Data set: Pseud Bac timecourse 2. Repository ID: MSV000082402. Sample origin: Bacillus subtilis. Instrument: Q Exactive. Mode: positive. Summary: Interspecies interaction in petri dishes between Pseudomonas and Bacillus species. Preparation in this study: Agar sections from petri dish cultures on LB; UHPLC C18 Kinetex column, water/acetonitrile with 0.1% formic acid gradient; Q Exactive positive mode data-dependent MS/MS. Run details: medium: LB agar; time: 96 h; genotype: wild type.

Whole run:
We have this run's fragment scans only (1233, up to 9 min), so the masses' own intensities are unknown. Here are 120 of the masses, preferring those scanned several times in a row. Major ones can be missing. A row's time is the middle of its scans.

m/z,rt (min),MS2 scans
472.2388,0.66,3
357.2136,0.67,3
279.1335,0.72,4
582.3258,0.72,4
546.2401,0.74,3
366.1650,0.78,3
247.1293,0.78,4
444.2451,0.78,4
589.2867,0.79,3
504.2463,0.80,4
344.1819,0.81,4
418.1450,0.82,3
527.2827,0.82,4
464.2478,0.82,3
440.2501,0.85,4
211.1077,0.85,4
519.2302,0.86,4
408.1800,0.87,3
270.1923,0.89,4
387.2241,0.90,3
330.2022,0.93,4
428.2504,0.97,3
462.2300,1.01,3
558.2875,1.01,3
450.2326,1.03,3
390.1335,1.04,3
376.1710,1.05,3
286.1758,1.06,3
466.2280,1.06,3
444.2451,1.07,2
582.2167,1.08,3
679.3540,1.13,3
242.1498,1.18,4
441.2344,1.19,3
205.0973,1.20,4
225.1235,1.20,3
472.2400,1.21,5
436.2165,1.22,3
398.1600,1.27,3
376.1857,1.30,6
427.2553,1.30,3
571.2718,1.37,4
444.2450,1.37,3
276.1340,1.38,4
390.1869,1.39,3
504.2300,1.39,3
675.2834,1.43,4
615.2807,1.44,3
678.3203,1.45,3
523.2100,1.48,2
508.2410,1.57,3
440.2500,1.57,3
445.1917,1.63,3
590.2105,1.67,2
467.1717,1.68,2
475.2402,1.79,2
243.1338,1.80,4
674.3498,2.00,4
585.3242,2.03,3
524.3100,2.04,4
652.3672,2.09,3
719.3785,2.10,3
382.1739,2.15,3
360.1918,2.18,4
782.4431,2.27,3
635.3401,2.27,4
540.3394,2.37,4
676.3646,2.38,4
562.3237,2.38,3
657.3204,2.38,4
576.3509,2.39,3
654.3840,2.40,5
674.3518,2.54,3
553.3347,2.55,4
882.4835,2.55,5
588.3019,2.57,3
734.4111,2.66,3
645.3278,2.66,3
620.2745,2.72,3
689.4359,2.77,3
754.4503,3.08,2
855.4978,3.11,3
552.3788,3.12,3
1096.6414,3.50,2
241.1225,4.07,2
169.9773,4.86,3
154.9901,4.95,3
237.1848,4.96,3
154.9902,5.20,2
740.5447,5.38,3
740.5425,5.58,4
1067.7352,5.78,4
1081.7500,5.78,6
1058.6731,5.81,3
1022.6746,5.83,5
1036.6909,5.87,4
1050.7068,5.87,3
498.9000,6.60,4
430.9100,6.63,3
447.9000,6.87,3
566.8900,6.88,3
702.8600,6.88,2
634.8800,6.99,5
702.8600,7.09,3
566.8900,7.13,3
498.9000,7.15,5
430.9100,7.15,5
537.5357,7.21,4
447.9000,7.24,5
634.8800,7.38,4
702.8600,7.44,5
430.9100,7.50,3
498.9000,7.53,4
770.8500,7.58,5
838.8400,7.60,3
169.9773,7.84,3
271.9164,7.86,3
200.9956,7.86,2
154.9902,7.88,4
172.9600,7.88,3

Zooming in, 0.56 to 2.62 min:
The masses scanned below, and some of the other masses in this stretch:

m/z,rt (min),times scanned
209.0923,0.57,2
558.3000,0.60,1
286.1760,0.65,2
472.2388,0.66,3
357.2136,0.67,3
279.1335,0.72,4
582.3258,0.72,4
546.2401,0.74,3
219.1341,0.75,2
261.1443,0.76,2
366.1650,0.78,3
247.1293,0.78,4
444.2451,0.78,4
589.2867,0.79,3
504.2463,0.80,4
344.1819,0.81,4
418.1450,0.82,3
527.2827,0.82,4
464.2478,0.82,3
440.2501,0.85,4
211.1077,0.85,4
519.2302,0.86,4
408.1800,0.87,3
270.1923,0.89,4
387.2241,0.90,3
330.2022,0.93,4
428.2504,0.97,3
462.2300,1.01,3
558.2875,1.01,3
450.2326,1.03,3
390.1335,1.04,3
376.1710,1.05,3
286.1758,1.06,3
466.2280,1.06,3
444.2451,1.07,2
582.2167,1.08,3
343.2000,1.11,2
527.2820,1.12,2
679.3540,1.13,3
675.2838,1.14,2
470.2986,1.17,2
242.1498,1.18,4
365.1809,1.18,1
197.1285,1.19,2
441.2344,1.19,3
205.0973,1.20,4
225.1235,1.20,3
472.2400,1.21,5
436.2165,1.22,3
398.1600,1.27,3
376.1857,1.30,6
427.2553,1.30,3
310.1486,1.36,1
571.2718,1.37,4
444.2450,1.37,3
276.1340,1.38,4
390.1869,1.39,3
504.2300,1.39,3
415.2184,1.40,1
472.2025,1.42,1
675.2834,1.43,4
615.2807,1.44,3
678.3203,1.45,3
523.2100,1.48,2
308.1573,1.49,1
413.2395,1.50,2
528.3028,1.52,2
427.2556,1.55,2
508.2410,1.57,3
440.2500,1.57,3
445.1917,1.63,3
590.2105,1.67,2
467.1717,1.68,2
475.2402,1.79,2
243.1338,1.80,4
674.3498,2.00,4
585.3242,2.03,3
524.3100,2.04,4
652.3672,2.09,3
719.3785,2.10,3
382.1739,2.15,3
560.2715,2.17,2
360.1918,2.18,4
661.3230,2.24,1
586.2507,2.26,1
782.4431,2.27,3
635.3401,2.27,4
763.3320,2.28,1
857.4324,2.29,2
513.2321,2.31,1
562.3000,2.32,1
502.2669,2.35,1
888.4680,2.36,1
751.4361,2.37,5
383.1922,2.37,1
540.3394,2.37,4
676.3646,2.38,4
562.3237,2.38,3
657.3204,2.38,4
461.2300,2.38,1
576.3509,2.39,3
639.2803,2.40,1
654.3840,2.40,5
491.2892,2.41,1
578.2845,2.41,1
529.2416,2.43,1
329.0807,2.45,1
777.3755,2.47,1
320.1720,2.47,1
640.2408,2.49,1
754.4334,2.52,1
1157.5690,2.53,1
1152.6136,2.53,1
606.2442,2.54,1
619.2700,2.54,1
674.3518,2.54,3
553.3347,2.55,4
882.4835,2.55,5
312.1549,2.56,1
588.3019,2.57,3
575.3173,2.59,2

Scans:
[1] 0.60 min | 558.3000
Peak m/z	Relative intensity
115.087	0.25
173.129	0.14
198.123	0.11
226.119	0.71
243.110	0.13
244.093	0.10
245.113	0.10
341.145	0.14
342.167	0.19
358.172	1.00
Small ions: 173.129 C8H17N2O2+, 115.087 C5H11N2O+.

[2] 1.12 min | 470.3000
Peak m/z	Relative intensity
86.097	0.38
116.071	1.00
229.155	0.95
Ion formula C22H40N5O6+; adduct and structure open. Estimated probability 0.98.
Annotated peaks:
m/z 229.155 C11H21N2O3+
m/z 116.071 C5H10NO2+
m/z 86.097 C5H12N+

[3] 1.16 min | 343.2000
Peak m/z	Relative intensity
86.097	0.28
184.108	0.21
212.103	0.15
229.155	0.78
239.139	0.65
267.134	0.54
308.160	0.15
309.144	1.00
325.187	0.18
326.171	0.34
Best ion formula, uncertain: C15H27N4O5+. Estimated probability 0.77.
Annotated peaks:
m/z 326.171 C15H24N3O5+ loss of NH3
m/z 325.187 C15H25N4O4+ loss of H2O
m/z 308.160 C15H22N3O4+ loss of H2O + NH3
m/z 267.134 C13H19N2O4+ loss of C2H8N2O
m/z 239.139 C12H19N2O3+ loss of C3H8N2O2
m/z 229.155 C11H21N2O3+ loss of C4H6N2O2
m/z 212.103 C9H14N3O3+ loss of C6H13NO2
m/z 184.108 C8H14N3O2+ loss of C7H13NO3
m/z 86.097 C5H12N+

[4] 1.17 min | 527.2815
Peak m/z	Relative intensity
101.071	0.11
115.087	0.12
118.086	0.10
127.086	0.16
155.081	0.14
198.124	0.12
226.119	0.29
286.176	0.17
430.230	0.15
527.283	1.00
Likely formula C23H38N6O8 ([M+H]+, ion C23H39N6O8+). Estimated probability 0.90. Class: Polypeptides. This scan alone may not settle the call.
Annotated peaks:
m/z 527.283 C23H39N6O8+ precursor
m/z 430.230 C18H32N5O7+ loss of C5H7NO
m/z 286.176 C13H24N3O4+
m/z 226.119 C10H16N3O3+
m/z 198.124 C9H16N3O2+
m/z 155.081 C7H11N2O2+
m/z 127.086 C6H11N2O+
m/z 118.086 C5H12NO2+
m/z 115.087 C5H11N2O+
m/z 101.071 C4H9N2O+
Ranked candidates for C23H38N6O8 [M+H]+:
CC(C)C(NC(=O)C(CO)NC(=O)C(CCC(N)=O)NC(=O)C1CCCN1C(=O)C1CCCN1)C(=O)O (in silico): 0.17
something else: 0.83

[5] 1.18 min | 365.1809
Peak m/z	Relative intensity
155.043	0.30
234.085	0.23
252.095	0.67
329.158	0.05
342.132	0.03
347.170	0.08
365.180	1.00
Likely formula C15H26N4O5 ([M+Na]+, ion C15H26N4NaO5+). Estimated probability 0.99.
Annotated peaks:
m/z 365.180 C15H26N4NaO5+ precursor
m/z 347.170 C15H24N4NaO4+ loss of H2O
m/z 252.095 C9H15N3NaO4+ loss of C6H11NO
m/z 234.085 C9H13N3NaO3+ loss of C6H13NO2
m/z 155.043 C4H8N2NaO3+

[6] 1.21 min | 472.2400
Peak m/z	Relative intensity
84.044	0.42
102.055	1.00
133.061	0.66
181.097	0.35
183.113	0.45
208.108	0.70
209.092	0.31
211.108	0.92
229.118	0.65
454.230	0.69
Likely formula C20H33N5O8 ([M+H]+, ion C20H34N5O8+). Estimated probability 0.71.
Annotated peaks:
m/z 454.230 C20H32N5O7+ loss of H2O
m/z 229.118 C10H17N2O4+
m/z 211.108 C10H15N2O3+
m/z 209.092 C10H13N2O3+
m/z 208.108 C10H14N3O2+
m/z 183.113 C9H15N2O2+
m/z 181.097 C9H13N2O2+
m/z 133.061 C4H9N2O3+
m/z 102.055 C4H8NO2+
m/z 84.044 C4H6NO+
Ranked candidates for C20H33N5O8 [M+H]+:
CC(C)C(NC(=O)C(CCC(=O)O)NC(=O)C1CCCN1C(=O)C(N)CCC(N)=O)C(=O)O (in silico): 0.13
CC(C)C(NC(=O)C(CCC(=O)O)NC(=O)C(CCC(N)=O)NC(=O)C1CCCN1)C(=O)O (in silico): 0.03
something else: 0.84

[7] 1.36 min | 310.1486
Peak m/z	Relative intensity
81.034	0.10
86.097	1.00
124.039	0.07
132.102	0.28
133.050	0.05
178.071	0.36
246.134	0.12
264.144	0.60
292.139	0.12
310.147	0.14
Likely formula C12H23NO8 ([M+H]+, ion C12H24NO8+). Estimated probability 1.00. Class: Carboxylic acids and derivatives.
Annotated peaks:
m/z 310.147 C12H24NO8+ precursor
m/z 292.139 C12H22NO7+ loss of H2O
m/z 264.144 C11H22NO6+ loss of CH2O2
m/z 246.134 C11H20NO5+ loss of CH2O2 + H2O
m/z 178.071 C6H12NO5+ loss of C6H12O3
m/z 133.050 C5H9O4+ loss of C7H15NO4
m/z 132.102 C6H14NO2+ loss of C6H10O6
m/z 124.039 C6H6NO2+
m/z 86.097 C5H12N+
m/z 81.034 C5H5O+
Ranked candidates for C12H23NO8 [M+H]+:
CCC(C)C(NC(=O)C(O)C(O)C(O)C(O)CO)C(=O)O (in silico): 0.16
CC(C)CC(NC(=O)C(O)C(O)C(O)C(O)CO)C(=O)O: 0.12
something else: 0.72

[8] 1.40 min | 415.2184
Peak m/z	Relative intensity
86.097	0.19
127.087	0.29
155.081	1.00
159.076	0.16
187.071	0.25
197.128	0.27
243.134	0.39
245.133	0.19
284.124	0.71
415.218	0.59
Likely formula C18H30N4O7 ([M+H]+, ion C18H31N4O7+). Estimated probability 1.00. Class: Polypeptides.
Annotated peaks:
m/z 415.218 C18H31N4O7+ precursor
m/z 284.124 C12H18N3O5+ loss of C6H13NO2
m/z 243.134 C11H19N2O4+ loss of C7H12N2O3
m/z 197.128 C10H17N2O2+
m/z 187.071 C7H11N2O4+
m/z 159.076 C6H11N2O3+
m/z 155.081 C7H11N2O2+
m/z 127.087 C6H11N2O+
m/z 86.097 C5H12N+
Ranked candidates for C18H30N4O7 [M+H]+:
CC(C)CC(NC(=O)C(CCC(=O)O)NC(=O)CNC(=O)C1CCCN1)C(=O)O (in silico): 0.06
CCC(C)C(NC(=O)C(CCC(=O)O)NC(=O)CNC(=O)C1CCCN1)C(=O)O (in silico): 0.05
something else: 0.89

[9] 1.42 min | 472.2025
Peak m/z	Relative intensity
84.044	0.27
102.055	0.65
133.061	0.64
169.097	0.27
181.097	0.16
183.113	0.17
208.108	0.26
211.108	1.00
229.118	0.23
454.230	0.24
Likely formula C19H29N5O9 ([M+H]+, ion C19H30N5O9+). Estimated probability 0.90. Class: Carboxylic acids and derivatives.
Annotated peaks:
m/z 229.118 C10H17N2O4+
m/z 211.108 C10H15N2O3+
m/z 208.108 C10H14N3O2+
m/z 183.113 C9H15N2O2+
m/z 181.097 C9H13N2O2+
m/z 169.097 C8H13N2O2+
m/z 133.061 C4H9N2O3+
m/z 102.055 C4H8NO2+
m/z 84.044 C4H6NO+

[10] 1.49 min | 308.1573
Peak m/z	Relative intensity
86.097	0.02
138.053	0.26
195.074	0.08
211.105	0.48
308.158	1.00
Likely formula C13H23N3O4 ([M+Na]+, ion C13H23N3NaO4+). Estimated probability 0.97.
Annotated peaks:
m/z 308.158 C13H23N3NaO4+ precursor
m/z 211.105 C8H16N2NaO3+ loss of C5H7NO
m/z 195.074 C7H12N2NaO3+ loss of C6H11NO
m/z 138.053 C5H9NNaO2+ loss of C8H14N2O2

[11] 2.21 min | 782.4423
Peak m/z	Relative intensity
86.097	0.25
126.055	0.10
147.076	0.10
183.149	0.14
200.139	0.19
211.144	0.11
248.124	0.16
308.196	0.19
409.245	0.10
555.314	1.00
Likely formula C35H59N9O11 ([M+H]+, ion C35H60N9O11+). Estimated probability 0.98. Class: Polypeptides.
Annotated peaks:
m/z 555.314 C25H43N6O8+
m/z 308.196 C16H26N3O3+
m/z 248.124 C9H18N3O5+
m/z 211.144 C11H19N2O2+
m/z 200.139 C9H18N3O2+
m/z 183.149 C10H19N2O+
m/z 147.076 C5H11N2O3+
m/z 126.055 C6H8NO2+
m/z 86.097 C5H12N+
Ranked candidates for C35H59N9O11 [M+H]+:
CCC(C)C(NC(=O)C(N)CC(N)=O)C(=O)N1CCCC1C(=O)N1CCCC1C(=O)NC(CC(C)C)C(=O)NC(C(=O)NC(CCC(N)=O)C(=O)O)C(C)O: 0.43
something else: 0.57

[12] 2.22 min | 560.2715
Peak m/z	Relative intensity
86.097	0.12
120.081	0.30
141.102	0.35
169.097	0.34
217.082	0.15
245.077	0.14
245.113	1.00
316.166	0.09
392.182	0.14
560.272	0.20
[M+H]+ of C27H37N5O8; probably CC(N)C(=O)N1CCCC1C(=O)NC(Cc1ccccc1)C(=O)N1CCCC1C(=O)NC(CCC(=O)O)C(=O)O or a near isomer. Estimated probability 0.74.
Annotated peaks:
m/z 560.272 C27H38N5O8+ precursor
m/z 392.182 C19H26N3O6+ loss of C8H12N2O2
m/z 316.166 C17H22N3O3+
m/z 245.113 C10H17N2O5+
m/z 245.077 C9H13N2O6+
m/z 217.082 C8H13N2O5+
m/z 169.097 C8H13N2O2+
m/z 141.102 C7H13N2O+
m/z 120.081 C8H10N+
m/z 86.097 C5H12N+

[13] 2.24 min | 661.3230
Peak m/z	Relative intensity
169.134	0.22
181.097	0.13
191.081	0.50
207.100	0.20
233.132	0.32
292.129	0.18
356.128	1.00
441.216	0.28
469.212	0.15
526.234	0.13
Ranked ion formulas (unconfirmed): C36H45N4O8+, score 0.18. Small ions: 169.134 C9H17N2O+.

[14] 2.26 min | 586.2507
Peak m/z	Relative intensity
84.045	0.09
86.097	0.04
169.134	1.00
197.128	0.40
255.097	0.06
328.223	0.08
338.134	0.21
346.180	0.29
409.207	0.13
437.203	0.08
Best ion formula, uncertain: C23H41N5NaO9S+. This ion alone may not settle the call. Estimated probability 0.60.
Annotated peaks:
m/z 328.223 C16H30N3O4+
m/z 255.097 C11H15N2O5+
m/z 197.128 C10H17N2O2+
m/z 169.134 C9H17N2O+
m/z 84.045 C4H6NO+

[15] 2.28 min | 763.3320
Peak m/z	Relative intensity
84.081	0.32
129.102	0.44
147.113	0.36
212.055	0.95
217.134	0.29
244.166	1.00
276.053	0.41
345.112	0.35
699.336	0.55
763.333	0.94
Best ion formula, uncertain: C35H51N6O11S+. Estimated probability 0.67.
Annotated peaks:
m/z 763.333 C35H51N6O11S+ precursor
m/z 276.053 C10H14NO6S+
m/z 244.166 C11H22N3O3+
m/z 217.134 C13H17N2O+
m/z 212.055 C9H10NO5+
m/z 147.113 C6H15N2O2+
m/z 129.102 C6H13N2O+
m/z 84.081 C5H10N+

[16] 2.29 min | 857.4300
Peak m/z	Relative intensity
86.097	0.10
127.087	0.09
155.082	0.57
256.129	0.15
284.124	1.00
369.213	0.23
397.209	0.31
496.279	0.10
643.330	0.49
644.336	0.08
Small ions: 155.082 C7H11N2O2+, 127.087 C6H11N2O+, 86.097 C5H12N+.

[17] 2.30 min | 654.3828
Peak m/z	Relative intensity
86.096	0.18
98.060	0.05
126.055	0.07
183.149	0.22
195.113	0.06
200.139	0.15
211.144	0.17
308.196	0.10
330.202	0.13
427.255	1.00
[M+H]+ of C30H51N7O9; a weak lead is CCC(C)C(NC(=O)C(N)CC(N)=O)C(=O)N1CCCC1C(=O)N1CCCC1C(=O)NC(CC(C)C)C(=O)NC(C(=O)O)C(C)O or something close to it. Estimated probability 0.51. Class: Polypeptides.
Annotated peaks:
m/z 427.255 C20H35N4O6+
m/z 330.202 C15H28N3O5+
m/z 308.196 C16H26N3O3+
m/z 211.144 C11H19N2O2+
m/z 200.139 C9H18N3O2+
m/z 195.113 C10H15N2O2+
m/z 183.149 C10H19N2O+
m/z 126.055 C6H8NO2+
m/z 98.060 C5H8NO+
m/z 86.096 C5H12N+

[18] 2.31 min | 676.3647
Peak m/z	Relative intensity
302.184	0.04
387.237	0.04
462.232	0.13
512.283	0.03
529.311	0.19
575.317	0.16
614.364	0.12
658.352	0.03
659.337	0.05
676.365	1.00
Appears at about the same time as scan 17, and the two masses fit one molecule, C30H51N7O9, as [M+H]+ there and [M+Na]+ here. [M+Na]+ of C30H51N7O9; a weak lead is CCC(C)C(NC(=O)C(N)CC(N)=O)C(=O)N1CCCC1C(=O)N1CCCC1C(=O)NC(CC(C)C)C(=O)NC(C(=O)O)C(C)O or something close to it. Estimated probability 0.53. Class: Polypeptides.
Annotated peaks:
m/z 676.365 C30H51N7NaO9+ precursor
m/z 659.337 C30H48N6NaO9+ loss of NH3
m/z 658.352 C30H49N7NaO8+ loss of H2O
m/z 614.364 C29H49N7NaO6+ loss of CH2O3

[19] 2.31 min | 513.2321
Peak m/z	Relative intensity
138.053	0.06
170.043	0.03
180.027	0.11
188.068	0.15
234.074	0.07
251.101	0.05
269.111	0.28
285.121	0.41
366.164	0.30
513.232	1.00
Best ion formula, uncertain: C24H34N4NaO7+. Estimated probability 0.58.
Annotated peaks:
m/z 513.232 C24H34N4NaO7+ precursor
m/z 366.164 C15H25N3NaO6+ loss of C9H9NO
m/z 269.111 C10H18N2NaO5+
m/z 251.101 C10H16N2NaO4+
m/z 234.074 C10H13NNaO4+
m/z 188.068 C9H11NNaO2+
m/z 180.027 C6H7NNaO4+
m/z 170.043 C5H9NNaO4+
m/z 138.053 C5H9NNaO2+
Ranked candidates for C24H34N4O7 [M+Na]+:
CC(C)C(N)C(=O)NC(CCC(=O)O)C(=O)N1CCCC1C(=O)NC(Cc1ccccc1)C(=O)O (in silico): 0.20
something else: 0.80

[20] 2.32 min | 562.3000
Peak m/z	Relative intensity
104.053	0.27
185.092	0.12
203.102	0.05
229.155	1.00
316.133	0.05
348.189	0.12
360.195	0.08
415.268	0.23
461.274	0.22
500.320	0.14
Likely formula C26H45N5O6 ([M+K]+, ion C26H45KN5O6+). Estimated probability 0.81. Class: Polypeptides. This ion alone may not settle the call.
Annotated peaks:
m/z 415.268 C18H40KN4O4+ loss of C8H5NO2
m/z 316.133 C16H23KNO3+
m/z 229.155 C11H21N2O3+
m/z 203.102 C8H15N2O4+
m/z 185.092 C8H13N2O3+

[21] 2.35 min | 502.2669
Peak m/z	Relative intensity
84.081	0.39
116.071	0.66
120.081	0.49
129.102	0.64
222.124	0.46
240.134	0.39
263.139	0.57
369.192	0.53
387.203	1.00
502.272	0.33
Likely formula C25H35N5O6 ([M+H]+, ion C25H36N5O6+). Estimated probability 0.95.
Annotated peaks:
m/z 502.272 C25H36N5O6+ precursor
m/z 387.203 C20H27N4O4+ loss of C5H9NO2
m/z 369.192 C20H25N4O3+ loss of C5H11NO3
m/z 263.139 C14H19N2O3+
m/z 240.134 C11H18N3O3+
m/z 222.124 C11H16N3O2+
m/z 129.102 C6H13N2O+
m/z 120.081 C8H10N+
m/z 116.071 C5H10NO2+
m/z 84.081 C5H10N+
Ranked candidates for C25H35N5O6 [M+H]+:
NCCCCC(NC(=O)C1CCC(=O)N1)C(=O)NC(Cc1ccccc1)C(=O)N1CCCC1C(=O)O (in silico): 0.20
something else: 0.80

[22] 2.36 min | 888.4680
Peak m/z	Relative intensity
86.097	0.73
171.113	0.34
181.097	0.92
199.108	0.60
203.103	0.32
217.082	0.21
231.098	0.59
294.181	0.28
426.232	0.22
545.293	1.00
Likely formula C38H65N9O15 ([M+H]+, ion C38H66N9O15+). Estimated probability 0.80. Class: Polypeptides.
Annotated peaks:
m/z 294.181 C15H24N3O3+
m/z 231.098 C9H15N2O5+
m/z 203.103 C8H15N2O4+
m/z 199.108 C9H15N2O3+
m/z 181.097 C9H13N2O2+
m/z 171.113 C8H15N2O2+
m/z 86.097 C5H12N+

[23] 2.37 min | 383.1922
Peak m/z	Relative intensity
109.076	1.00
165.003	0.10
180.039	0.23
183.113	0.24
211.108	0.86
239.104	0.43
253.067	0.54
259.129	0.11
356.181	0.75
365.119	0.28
Best ion formula, uncertain: C17H27N4O6+. Estimated probability 0.73.
Annotated peaks:
m/z 356.181 C16H26N3O6+ loss of HCN
m/z 259.129 C11H19N2O5+ loss of C6H8N2O
m/z 239.104 C11H15N2O4+ loss of C6H12N2O2
m/z 211.108 C10H15N2O3+ loss of C7H12N2O3
m/z 183.113 C9H15N2O2+
m/z 109.076 C6H9N2+

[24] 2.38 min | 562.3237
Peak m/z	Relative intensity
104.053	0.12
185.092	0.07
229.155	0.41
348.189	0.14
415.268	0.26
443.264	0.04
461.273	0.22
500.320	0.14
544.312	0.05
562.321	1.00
[M+Na]+ of C26H45N5O7; a weak lead is CCC(C)C(N)C(=O)N1CCCC1C(=O)N1CCCC1C(=O)NC(CC(C)C)C(=O)NC(C(=O)O)C(C)O or something close to it. Estimated probability 0.52. Class: Polypeptides.
Annotated peaks:
m/z 562.321 C26H45N5NaO7+ precursor
m/z 544.312 C26H43N5NaO6+ loss of H2O
m/z 500.320 C25H43N5NaO4+ loss of CH2O3
m/z 461.273 C22H38N4NaO5+ loss of C4H7NO2
m/z 229.155 C11H21N2O3+
m/z 185.092 C8H13N2O3+
Ranked candidates for C26H45N5O7 [M+Na]+:
CCC(C)C(N)C(=O)N1CCCC1C(=O)N1CCCC1C(=O)NC(CC(C)C)C(=O)NC(C(=O)O)C(C)O: 0.26
CCC(C)C(N)C(=O)N1CCCC1C(=O)N1CCCC1C(=O)NC(C(=O)NC(C(=O)O)C(C)O)C(C)CC (in silico): 0.05
CC(C)CC(N)C(=O)N1CCCC1C(=O)N1CCCC1C(=O)NC(CC(C)C)C(=O)NC(C(=O)O)C(C)O (in silico): 0.03
CCC(C)C(NC(=O)C1CCCN1C(=O)C1CCCN1C(=O)C(N)CC(C)C)C(=O)NC(C(=O)O)C(C)O (in silico): 0.03
something else: 0.63

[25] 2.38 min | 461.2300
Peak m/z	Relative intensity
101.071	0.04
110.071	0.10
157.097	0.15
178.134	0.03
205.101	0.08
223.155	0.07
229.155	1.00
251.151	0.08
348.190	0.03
Ranked ion formulas (unconfirmed): C25H29N6O3+, score 0.26. Small ions: 157.097 C7H13N2O2+, 110.071 C5H8N3+.

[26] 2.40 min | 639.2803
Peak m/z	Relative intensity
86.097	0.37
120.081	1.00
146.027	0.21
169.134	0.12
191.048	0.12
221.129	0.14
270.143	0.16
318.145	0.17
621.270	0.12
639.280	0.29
Likely formula C28H42N6O9S ([M+H]+, ion C28H43N6O9S+). Estimated probability 0.94.
Annotated peaks:
m/z 639.280 C28H43N6O9S+ precursor
m/z 621.270 C28H41N6O8S+ loss of H2O
m/z 221.129 C12H17N2O2+
m/z 169.134 C9H17N2O+
m/z 146.027 C5H8NO2S+
m/z 120.081 C8H10N+
m/z 86.097 C5H12N+

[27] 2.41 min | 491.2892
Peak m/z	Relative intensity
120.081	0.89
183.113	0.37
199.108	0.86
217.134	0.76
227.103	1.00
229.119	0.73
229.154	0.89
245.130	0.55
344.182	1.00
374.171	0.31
Best ion formula, uncertain: C25H39N4O6+. Estimated probability 0.57.
Annotated peaks:
m/z 374.171 C19H24N3O5+ loss of C6H15NO
m/z 344.182 C15H26N3O6+ loss of C10H13N
m/z 229.154 C11H21N2O3+
m/z 229.119 C10H17N2O4+
m/z 227.103 C10H15N2O4+
m/z 217.134 C13H17N2O+
m/z 199.108 C9H15N2O3+
m/z 183.113 C9H15N2O2+
m/z 120.081 C8H10N+

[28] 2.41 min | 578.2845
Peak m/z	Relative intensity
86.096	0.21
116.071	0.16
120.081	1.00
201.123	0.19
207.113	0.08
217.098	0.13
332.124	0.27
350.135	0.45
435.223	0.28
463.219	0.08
Best ion formula, uncertain: C27H40N5O9+. This spectrum alone may not be enough to confirm it. Estimated probability 0.63.
Annotated peaks:
m/z 463.219 C22H31N4O7+ loss of C5H9NO2
m/z 435.223 C21H31N4O6+ loss of C6H9NO3
m/z 350.135 C16H20N3O6+
m/z 332.124 C16H18N3O5+
m/z 217.098 C12H13N2O2+
m/z 207.113 C11H15N2O2+
m/z 201.123 C9H17N2O3+
m/z 120.081 C8H10N+
m/z 116.071 C5H10NO2+
m/z 86.096 C5H12N+

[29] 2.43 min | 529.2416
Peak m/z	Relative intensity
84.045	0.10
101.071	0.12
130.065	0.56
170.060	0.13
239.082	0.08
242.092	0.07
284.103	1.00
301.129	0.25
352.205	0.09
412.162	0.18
Likely formula C25H32N6O7 ([M+H]+, ion C25H33N6O7+). Estimated probability 0.94.
Annotated peaks:
m/z 412.162 C20H22N5O5+ loss of C5H11NO2
m/z 284.103 C15H14N3O3+
m/z 242.092 C13H12N3O2+
m/z 239.082 C14H11N2O2+
m/z 170.060 C11H8NO+
m/z 130.065 C9H8N+
m/z 101.071 C4H9N2O+
m/z 84.045 C4H6NO+

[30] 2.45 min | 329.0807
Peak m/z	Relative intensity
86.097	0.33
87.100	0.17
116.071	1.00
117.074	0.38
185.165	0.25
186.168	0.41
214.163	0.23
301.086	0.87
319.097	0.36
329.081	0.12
Neutral losses: CO to 301.086. Small ions: 116.071 C5H10NO2+, 86.097 C5H12N+. Often a marker: 86.097 (leucine or isoleucine immonium); isomers are possible.

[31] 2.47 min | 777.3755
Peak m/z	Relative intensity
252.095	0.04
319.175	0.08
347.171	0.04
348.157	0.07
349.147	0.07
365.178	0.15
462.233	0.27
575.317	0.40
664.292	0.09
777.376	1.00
Likely formula C33H54N8O12 ([M+Na]+, ion C33H54N8NaO12+). Estimated probability 0.70.
Annotated peaks:
m/z 777.376 C33H54N8NaO12+ precursor
m/z 252.095 C9H15N3NaO4+

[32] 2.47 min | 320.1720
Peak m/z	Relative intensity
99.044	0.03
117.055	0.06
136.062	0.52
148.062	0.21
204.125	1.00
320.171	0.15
Likely formula C15H21N5O3 ([M+H]+, ion C15H22N5O3+). Estimated probability 0.99.
Annotated peaks:
m/z 320.171 C15H22N5O3+ precursor
m/z 204.125 C10H14N5+ loss of C5H8O3
m/z 148.062 C6H6N5+ loss of C9H16O3
m/z 136.062 C5H6N5+ loss of C10H16O3
m/z 117.055 C5H9O3+

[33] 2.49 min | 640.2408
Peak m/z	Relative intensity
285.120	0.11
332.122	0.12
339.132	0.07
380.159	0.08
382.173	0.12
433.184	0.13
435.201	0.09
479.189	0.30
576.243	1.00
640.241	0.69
Likely formula C29H39N5O8S ([M+Na]+, ion C29H39N5NaO8S+). Estimated probability 0.95.
Annotated peaks:
m/z 640.241 C29H39N5NaO8S+ precursor
m/z 576.243 C28H35N5NaO7+ loss of CH4OS

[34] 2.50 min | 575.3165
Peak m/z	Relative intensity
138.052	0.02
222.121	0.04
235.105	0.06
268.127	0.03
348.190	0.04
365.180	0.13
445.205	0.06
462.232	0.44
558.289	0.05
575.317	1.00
Likely formula C26H44N6O7 ([M+Na]+, ion C26H44N6NaO7+). Estimated probability 0.97. Class: Polypeptides.
Annotated peaks:
m/z 575.317 C26H44N6NaO7+ precursor
m/z 558.289 C26H41N5NaO7+ loss of NH3
m/z 462.232 C20H33N5NaO6+ loss of C6H11NO
m/z 445.205 C20H30N4NaO6+ loss of C6H14N2O
m/z 365.180 C15H26N4NaO5+
m/z 348.190 C16H27N3NaO4+
m/z 268.127 C10H19N3NaO4+
m/z 235.105 C10H16N2NaO3+
m/z 222.121 C9H17N3NaO2+
m/z 138.052 C5H9NNaO2+
Ranked candidates for C26H44N6O7 [M+Na]+:
CCC(C)C(NC(=O)C(N)CC(N)=O)C(=O)N1CCCC1C(=O)N1CCCC1C(=O)NC(CC(C)C)C(=O)O: 0.43
CCC(C)C(NC(=O)C1CCCN1C(=O)C1CCCN1C(=O)C(NC(=O)C(N)CC(N)=O)C(C)CC)C(=O)O (in silico): 0.03
something else: 0.54

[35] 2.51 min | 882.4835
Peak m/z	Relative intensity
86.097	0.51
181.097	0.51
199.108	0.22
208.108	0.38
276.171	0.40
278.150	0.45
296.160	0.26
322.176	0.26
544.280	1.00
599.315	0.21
Small ions: 86.097 C5H12N+. Often a marker: 86.097 (leucine or isoleucine immonium); isomers are possible.

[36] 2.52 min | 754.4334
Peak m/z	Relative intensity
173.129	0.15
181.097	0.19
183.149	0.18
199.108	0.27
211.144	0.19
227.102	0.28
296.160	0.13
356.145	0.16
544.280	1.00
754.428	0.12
Small ions: 173.129 C8H17N2O2+.

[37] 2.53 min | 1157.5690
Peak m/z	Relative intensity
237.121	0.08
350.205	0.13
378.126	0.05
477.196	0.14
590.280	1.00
Best ion formula, uncertain: C52H82N10NaO18+. Some main peaks are unassigned, so the spectrum may be mixed.

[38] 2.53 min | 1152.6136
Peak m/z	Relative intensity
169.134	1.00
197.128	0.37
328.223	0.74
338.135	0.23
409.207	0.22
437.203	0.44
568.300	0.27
Best ion formula, uncertain: C52H86N11O18+. This ion alone may not settle the call. Estimated probability 0.81.
Annotated peaks:
m/z 328.223 C16H30N3O4+
m/z 197.128 C10H17N2O2+
m/z 169.134 C9H17N2O+

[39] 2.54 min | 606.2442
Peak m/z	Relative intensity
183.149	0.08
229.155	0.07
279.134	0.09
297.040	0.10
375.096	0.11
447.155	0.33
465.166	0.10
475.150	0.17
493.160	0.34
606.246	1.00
Ranked ion formulas (unconfirmed): C32H36N3O9+, score 0.10.

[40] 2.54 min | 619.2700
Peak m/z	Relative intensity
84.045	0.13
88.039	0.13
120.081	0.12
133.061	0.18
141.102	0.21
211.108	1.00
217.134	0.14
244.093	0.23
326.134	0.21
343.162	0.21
Small ions: 141.102 C7H13N2O+, 120.081 C8H10N+, 88.039 C3H6NO2+, 84.045 C4H6NO+.

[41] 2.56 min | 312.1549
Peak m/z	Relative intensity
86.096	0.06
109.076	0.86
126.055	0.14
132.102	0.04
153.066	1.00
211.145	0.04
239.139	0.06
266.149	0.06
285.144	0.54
Best ion formula, uncertain: C14H22N3O5+. Estimated probability 0.66.
Annotated peaks:
m/z 285.144 C13H21N2O5+ loss of HCN
m/z 266.149 C13H20N3O3+ loss of CH2O2
m/z 239.139 C12H19N2O3+ loss of C2H3NO2
m/z 211.145 C11H19N2O2+ loss of C3H3NO3
m/z 153.066 C7H9N2O2+ loss of C7H13NO3
m/z 132.102 C6H14NO2+ loss of C8H8N2O3
m/z 126.055 C6H8NO2+ loss of C8H14N2O3
m/z 109.076 C6H9N2+
m/z 86.096 C5H12N+

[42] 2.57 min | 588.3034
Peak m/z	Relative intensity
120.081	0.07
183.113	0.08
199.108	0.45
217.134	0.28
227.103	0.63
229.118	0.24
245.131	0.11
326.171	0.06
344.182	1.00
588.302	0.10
Likely formula C29H41N5O8 ([M+H]+, ion C29H42N5O8+). Estimated probability 0.98.
Annotated peaks:
m/z 588.302 C29H42N5O8+ precursor
m/z 344.182 C15H26N3O6+
m/z 326.171 C15H24N3O5+
m/z 229.118 C10H17N2O4+
m/z 227.103 C10H15N2O4+
m/z 217.134 C13H17N2O+
m/z 199.108 C9H15N2O3+
m/z 183.113 C9H15N2O2+
m/z 120.081 C8H10N+
Ranked candidates for C29H41N5O8 [M+H]+:
CC(C)C(NC(=O)C(CCC(=O)O)NC(=O)C1CCCN1C(=O)C(Cc1ccccc1)NC(=O)C1CCCN1)C(=O)O (in silico): 0.18
CC(C)C(NC(=O)C(CCC(=O)O)NC(=O)C1CCCN1C(=O)C1CCCN1C(=O)C(N)Cc1ccccc1)C(=O)O (in silico): 0.03
something else: 0.79

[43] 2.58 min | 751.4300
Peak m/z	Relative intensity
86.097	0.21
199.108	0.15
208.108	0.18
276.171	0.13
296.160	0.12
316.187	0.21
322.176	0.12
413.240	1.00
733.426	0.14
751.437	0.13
Small ions: 86.097 C5H12N+. Often a marker: 86.097 (leucine or isoleucine immonium); isomers are possible.

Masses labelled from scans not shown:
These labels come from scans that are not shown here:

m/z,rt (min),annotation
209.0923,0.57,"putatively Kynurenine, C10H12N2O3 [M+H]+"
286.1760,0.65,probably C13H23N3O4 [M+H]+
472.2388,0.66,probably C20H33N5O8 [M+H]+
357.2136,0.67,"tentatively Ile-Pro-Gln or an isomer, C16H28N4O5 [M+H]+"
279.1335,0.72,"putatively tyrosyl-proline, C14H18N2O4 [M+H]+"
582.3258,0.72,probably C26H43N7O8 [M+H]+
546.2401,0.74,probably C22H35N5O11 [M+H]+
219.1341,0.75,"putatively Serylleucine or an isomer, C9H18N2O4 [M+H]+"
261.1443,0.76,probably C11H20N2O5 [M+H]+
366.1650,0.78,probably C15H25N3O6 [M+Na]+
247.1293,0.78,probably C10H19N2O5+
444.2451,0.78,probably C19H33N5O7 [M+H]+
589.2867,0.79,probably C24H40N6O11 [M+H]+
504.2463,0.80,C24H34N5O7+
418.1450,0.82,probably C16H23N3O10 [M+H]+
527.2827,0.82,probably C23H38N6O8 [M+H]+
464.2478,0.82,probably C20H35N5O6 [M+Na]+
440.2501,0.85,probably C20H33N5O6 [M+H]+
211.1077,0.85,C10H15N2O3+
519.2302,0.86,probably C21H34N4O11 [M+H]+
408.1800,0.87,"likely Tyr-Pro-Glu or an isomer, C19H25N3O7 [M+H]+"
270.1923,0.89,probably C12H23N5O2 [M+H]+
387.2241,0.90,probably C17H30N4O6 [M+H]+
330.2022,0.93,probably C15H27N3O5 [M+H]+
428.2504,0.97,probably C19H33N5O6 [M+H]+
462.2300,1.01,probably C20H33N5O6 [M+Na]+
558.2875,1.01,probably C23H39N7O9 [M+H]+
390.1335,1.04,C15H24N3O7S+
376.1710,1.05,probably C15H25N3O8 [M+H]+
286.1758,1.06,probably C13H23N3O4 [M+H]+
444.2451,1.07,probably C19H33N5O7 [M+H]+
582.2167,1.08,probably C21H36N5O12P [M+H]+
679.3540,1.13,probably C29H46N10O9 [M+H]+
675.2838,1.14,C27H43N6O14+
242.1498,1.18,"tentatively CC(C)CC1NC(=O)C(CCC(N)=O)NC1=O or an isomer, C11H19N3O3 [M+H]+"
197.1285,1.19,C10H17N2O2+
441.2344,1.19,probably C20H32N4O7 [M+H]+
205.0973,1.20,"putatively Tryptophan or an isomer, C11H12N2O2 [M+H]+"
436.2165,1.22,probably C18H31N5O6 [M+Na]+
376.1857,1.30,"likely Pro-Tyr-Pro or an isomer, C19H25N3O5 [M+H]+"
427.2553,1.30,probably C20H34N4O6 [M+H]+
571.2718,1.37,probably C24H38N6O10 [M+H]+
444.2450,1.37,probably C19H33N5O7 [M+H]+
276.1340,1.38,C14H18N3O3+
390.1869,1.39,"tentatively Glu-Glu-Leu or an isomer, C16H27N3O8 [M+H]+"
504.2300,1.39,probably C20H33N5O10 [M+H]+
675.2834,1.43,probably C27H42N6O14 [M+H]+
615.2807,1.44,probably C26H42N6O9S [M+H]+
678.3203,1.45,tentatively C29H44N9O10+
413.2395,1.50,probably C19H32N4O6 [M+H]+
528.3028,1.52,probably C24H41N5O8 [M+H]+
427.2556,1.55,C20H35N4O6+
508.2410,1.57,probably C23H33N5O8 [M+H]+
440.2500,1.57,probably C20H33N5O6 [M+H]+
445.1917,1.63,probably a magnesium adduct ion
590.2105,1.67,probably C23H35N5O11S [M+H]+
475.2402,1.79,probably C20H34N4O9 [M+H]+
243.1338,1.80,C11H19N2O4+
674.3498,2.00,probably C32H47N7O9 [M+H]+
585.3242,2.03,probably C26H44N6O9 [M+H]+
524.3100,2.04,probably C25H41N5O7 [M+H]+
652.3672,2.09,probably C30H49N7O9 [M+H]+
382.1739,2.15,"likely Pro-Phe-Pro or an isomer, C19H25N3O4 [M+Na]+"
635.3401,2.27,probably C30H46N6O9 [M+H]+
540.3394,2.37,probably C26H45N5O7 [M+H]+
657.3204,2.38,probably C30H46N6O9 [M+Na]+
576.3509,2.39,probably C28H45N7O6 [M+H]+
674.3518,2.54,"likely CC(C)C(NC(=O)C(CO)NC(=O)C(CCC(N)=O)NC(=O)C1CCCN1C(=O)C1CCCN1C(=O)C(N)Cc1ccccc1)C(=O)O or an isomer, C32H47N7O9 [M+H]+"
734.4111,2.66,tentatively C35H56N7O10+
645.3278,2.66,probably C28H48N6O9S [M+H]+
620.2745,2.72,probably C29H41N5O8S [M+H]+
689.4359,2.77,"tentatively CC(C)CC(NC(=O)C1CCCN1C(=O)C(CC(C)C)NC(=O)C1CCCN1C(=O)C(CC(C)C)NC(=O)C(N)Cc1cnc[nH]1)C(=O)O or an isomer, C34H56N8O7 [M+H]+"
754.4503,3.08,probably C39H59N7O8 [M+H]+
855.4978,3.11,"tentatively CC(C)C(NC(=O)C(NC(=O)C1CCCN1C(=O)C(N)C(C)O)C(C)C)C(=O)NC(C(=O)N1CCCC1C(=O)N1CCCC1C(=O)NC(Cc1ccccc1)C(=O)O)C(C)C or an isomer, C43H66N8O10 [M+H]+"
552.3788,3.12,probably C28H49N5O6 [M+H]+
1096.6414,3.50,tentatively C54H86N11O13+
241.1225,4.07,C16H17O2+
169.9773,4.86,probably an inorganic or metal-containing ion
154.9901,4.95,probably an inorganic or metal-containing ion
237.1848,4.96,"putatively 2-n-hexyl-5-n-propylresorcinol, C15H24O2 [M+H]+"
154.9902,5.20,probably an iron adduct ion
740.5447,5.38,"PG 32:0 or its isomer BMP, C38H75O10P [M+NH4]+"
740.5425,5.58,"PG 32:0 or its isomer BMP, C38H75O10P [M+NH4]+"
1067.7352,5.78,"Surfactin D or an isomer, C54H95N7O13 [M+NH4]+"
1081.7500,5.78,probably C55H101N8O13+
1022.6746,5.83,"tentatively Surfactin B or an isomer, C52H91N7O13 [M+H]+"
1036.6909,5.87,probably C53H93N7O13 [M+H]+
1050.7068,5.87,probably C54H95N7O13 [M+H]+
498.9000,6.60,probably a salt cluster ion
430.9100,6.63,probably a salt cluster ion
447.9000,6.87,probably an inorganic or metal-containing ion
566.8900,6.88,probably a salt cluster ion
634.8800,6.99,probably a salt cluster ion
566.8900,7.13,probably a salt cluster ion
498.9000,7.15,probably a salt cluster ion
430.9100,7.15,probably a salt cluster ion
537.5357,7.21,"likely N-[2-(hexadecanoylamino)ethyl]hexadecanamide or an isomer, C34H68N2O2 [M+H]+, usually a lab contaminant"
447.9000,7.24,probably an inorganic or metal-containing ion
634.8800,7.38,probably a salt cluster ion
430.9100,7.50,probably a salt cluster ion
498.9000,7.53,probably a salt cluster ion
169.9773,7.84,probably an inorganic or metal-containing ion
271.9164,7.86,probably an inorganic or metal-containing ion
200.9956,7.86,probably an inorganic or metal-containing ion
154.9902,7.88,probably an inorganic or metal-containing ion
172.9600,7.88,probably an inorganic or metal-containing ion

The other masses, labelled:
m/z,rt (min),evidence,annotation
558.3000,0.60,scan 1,no label
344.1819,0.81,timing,probably [M+H]+ of the molecule that gives 366.1650 (C15H25N3O6)
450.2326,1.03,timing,probably [M+Na]+ of the molecule that gives 428.2504 (C19H33N5O6)
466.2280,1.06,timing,probably [M+Na]+ of the molecule that gives 444.2451 (C19H33N5O7)
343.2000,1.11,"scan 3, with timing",probably [M+H]+ of the molecule that gives 365.1809 (C15H26N4O5)
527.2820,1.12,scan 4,probably C23H38N6O8 [M+H]+
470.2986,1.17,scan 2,C22H40N5O6+
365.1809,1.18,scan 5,probably C15H26N4O5 [M+Na]+
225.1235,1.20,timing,probably [M+H-NH3]+ of the molecule that gives 242.1498 (tentatively CC(C)CC1NC(=O)C(CCC(N)=O)NC1=O or an isomer)
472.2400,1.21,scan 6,probably C20H33N5O8 [M+H]+
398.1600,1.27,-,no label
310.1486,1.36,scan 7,probably C12H23NO8 [M+H]+
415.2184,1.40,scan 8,probably C18H30N4O7 [M+H]+
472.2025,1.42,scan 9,probably C19H29N5O9 [M+H]+
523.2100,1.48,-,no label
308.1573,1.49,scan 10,probably C13H23N3O4 [M+Na]+
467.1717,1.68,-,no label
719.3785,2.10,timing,probably [2M+H]+ of the molecule that gives 382.1739 (likely Pro-Phe-Pro or an isomer)
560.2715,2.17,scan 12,"likely CC(N)C(=O)N1CCCC1C(=O)NC(Cc1ccccc1)C(=O)N1CCCC1C(=O)NC(CCC(=O)O)C(=O)O or an isomer, C27H37N5O8 [M+H]+"
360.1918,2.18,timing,probably [M+H]+ of the molecule that gives 382.1739 (likely Pro-Phe-Pro or an isomer)
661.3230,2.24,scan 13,no label
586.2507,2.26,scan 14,tentatively C23H41N5NaO9S+
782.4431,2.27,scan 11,probably C35H59N9O11 [M+H]+
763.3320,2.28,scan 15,tentatively C35H51N6O11S+
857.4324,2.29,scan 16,no label
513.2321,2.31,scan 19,tentatively C24H34N4NaO7+
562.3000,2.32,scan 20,probably C26H45N5O6 [M+K]+
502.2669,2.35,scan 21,probably C25H35N5O6 [M+H]+
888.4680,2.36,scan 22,probably C38H65N9O15 [M+H]+
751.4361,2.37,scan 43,no label
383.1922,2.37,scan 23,tentatively C17H27N4O6+
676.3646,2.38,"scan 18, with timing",probably [M+Na]+ of the molecule that gives 654.3840 (C30H51N7O9)
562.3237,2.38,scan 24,"tentatively CCC(C)C(N)C(=O)N1CCCC1C(=O)N1CCCC1C(=O)NC(CC(C)C)C(=O)NC(C(=O)O)C(C)O or an isomer, C26H45N5O7 [M+Na]+"
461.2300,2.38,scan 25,no label
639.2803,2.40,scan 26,probably C28H42N6O9S [M+H]+
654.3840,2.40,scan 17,"tentatively CCC(C)C(NC(=O)C(N)CC(N)=O)C(=O)N1CCCC1C(=O)N1CCCC1C(=O)NC(CC(C)C)C(=O)NC(C(=O)O)C(C)O or an isomer, C30H51N7O9 [M+H]+"
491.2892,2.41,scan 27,tentatively C25H39N4O6+
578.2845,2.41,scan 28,tentatively C27H40N5O9+
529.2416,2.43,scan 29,probably C25H32N6O7 [M+H]+
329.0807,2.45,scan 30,no label
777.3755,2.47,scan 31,probably C33H54N8O12 [M+Na]+
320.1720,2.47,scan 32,probably C15H21N5O3 [M+H]+
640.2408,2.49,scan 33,probably C29H39N5O8S [M+Na]+
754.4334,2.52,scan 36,no label
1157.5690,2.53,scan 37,tentatively C52H82N10NaO18+ (the spectrum may be mixed)
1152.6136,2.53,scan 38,tentatively C52H86N11O18+
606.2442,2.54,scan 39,no label
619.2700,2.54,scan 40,no label
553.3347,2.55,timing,probably [M+H]+ of the molecule that gives 575.3173 (C26H44N6O7)
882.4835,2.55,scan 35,no label
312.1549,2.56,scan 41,tentatively C14H22N3O5+
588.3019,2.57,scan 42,probably C29H41N5O8 [M+H]+
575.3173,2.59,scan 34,probably C26H44N6O7 [M+Na]+
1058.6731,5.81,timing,probably [M+Na]+ of the molecule that gives 1036.6909 (C53H93N7O13)
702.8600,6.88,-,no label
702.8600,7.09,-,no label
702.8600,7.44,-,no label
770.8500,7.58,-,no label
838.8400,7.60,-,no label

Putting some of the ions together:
- At 0.78 min, 2 masses probably come from one molecule, C15H25N3O6: 366.1650 [M+Na]+ and 344.1819 [M+H]+.
- At 0.97 min, 2 masses probably come from one molecule, C19H33N5O6: 428.2504 [M+H]+ and 450.2326 [M+Na]+.
- At 1.07 min, 2 masses probably come from one molecule, C19H33N5O7: 444.2451 [M+H]+ and 466.2280 [M+Na]+.
- At 1.18 min, 2 masses probably come from one molecule, tentatively CC(C)CC1NC(=O)C(CCC(N)=O)NC1=O or an isomer (C11H19N3O3): 242.1498 [M+H]+ and 225.1235 [M+H-NH3]+.
- At 1.18 min, 2 masses probably come from one molecule, C15H26N4O5: 365.1809 [M+Na]+ and 343.2000 [M+H]+.
- At 2.15 min, 3 masses probably come from one molecule, likely Pro-Phe-Pro or an isomer (C19H25N3O4): 382.1739 [M+Na]+, 360.1918 [M+H]+ and 719.3785 [2M+H]+.
- At 2.40 min, 2 masses probably come from one molecule, tentatively CCC(C)C(NC(=O)C(N)CC(N)=O)C(=O)N1CCCC1C(=O)N1CCCC1C(=O)NC(CC(C)C)C(=O)NC(C(=O)O)C(C)O or an isomer (C30H51N7O9): 654.3840 [M+H]+ and 676.3646 [M+Na]+.
- At 2.59 min, 2 masses probably come from one molecule, C26H44N6O7: 575.3173 [M+Na]+ and 553.3347 [M+H]+.
- At 5.87 min, 2 masses probably come from one molecule, C53H93N7O13: 1036.6909 [M+H]+ and 1058.6731 [M+Na]+.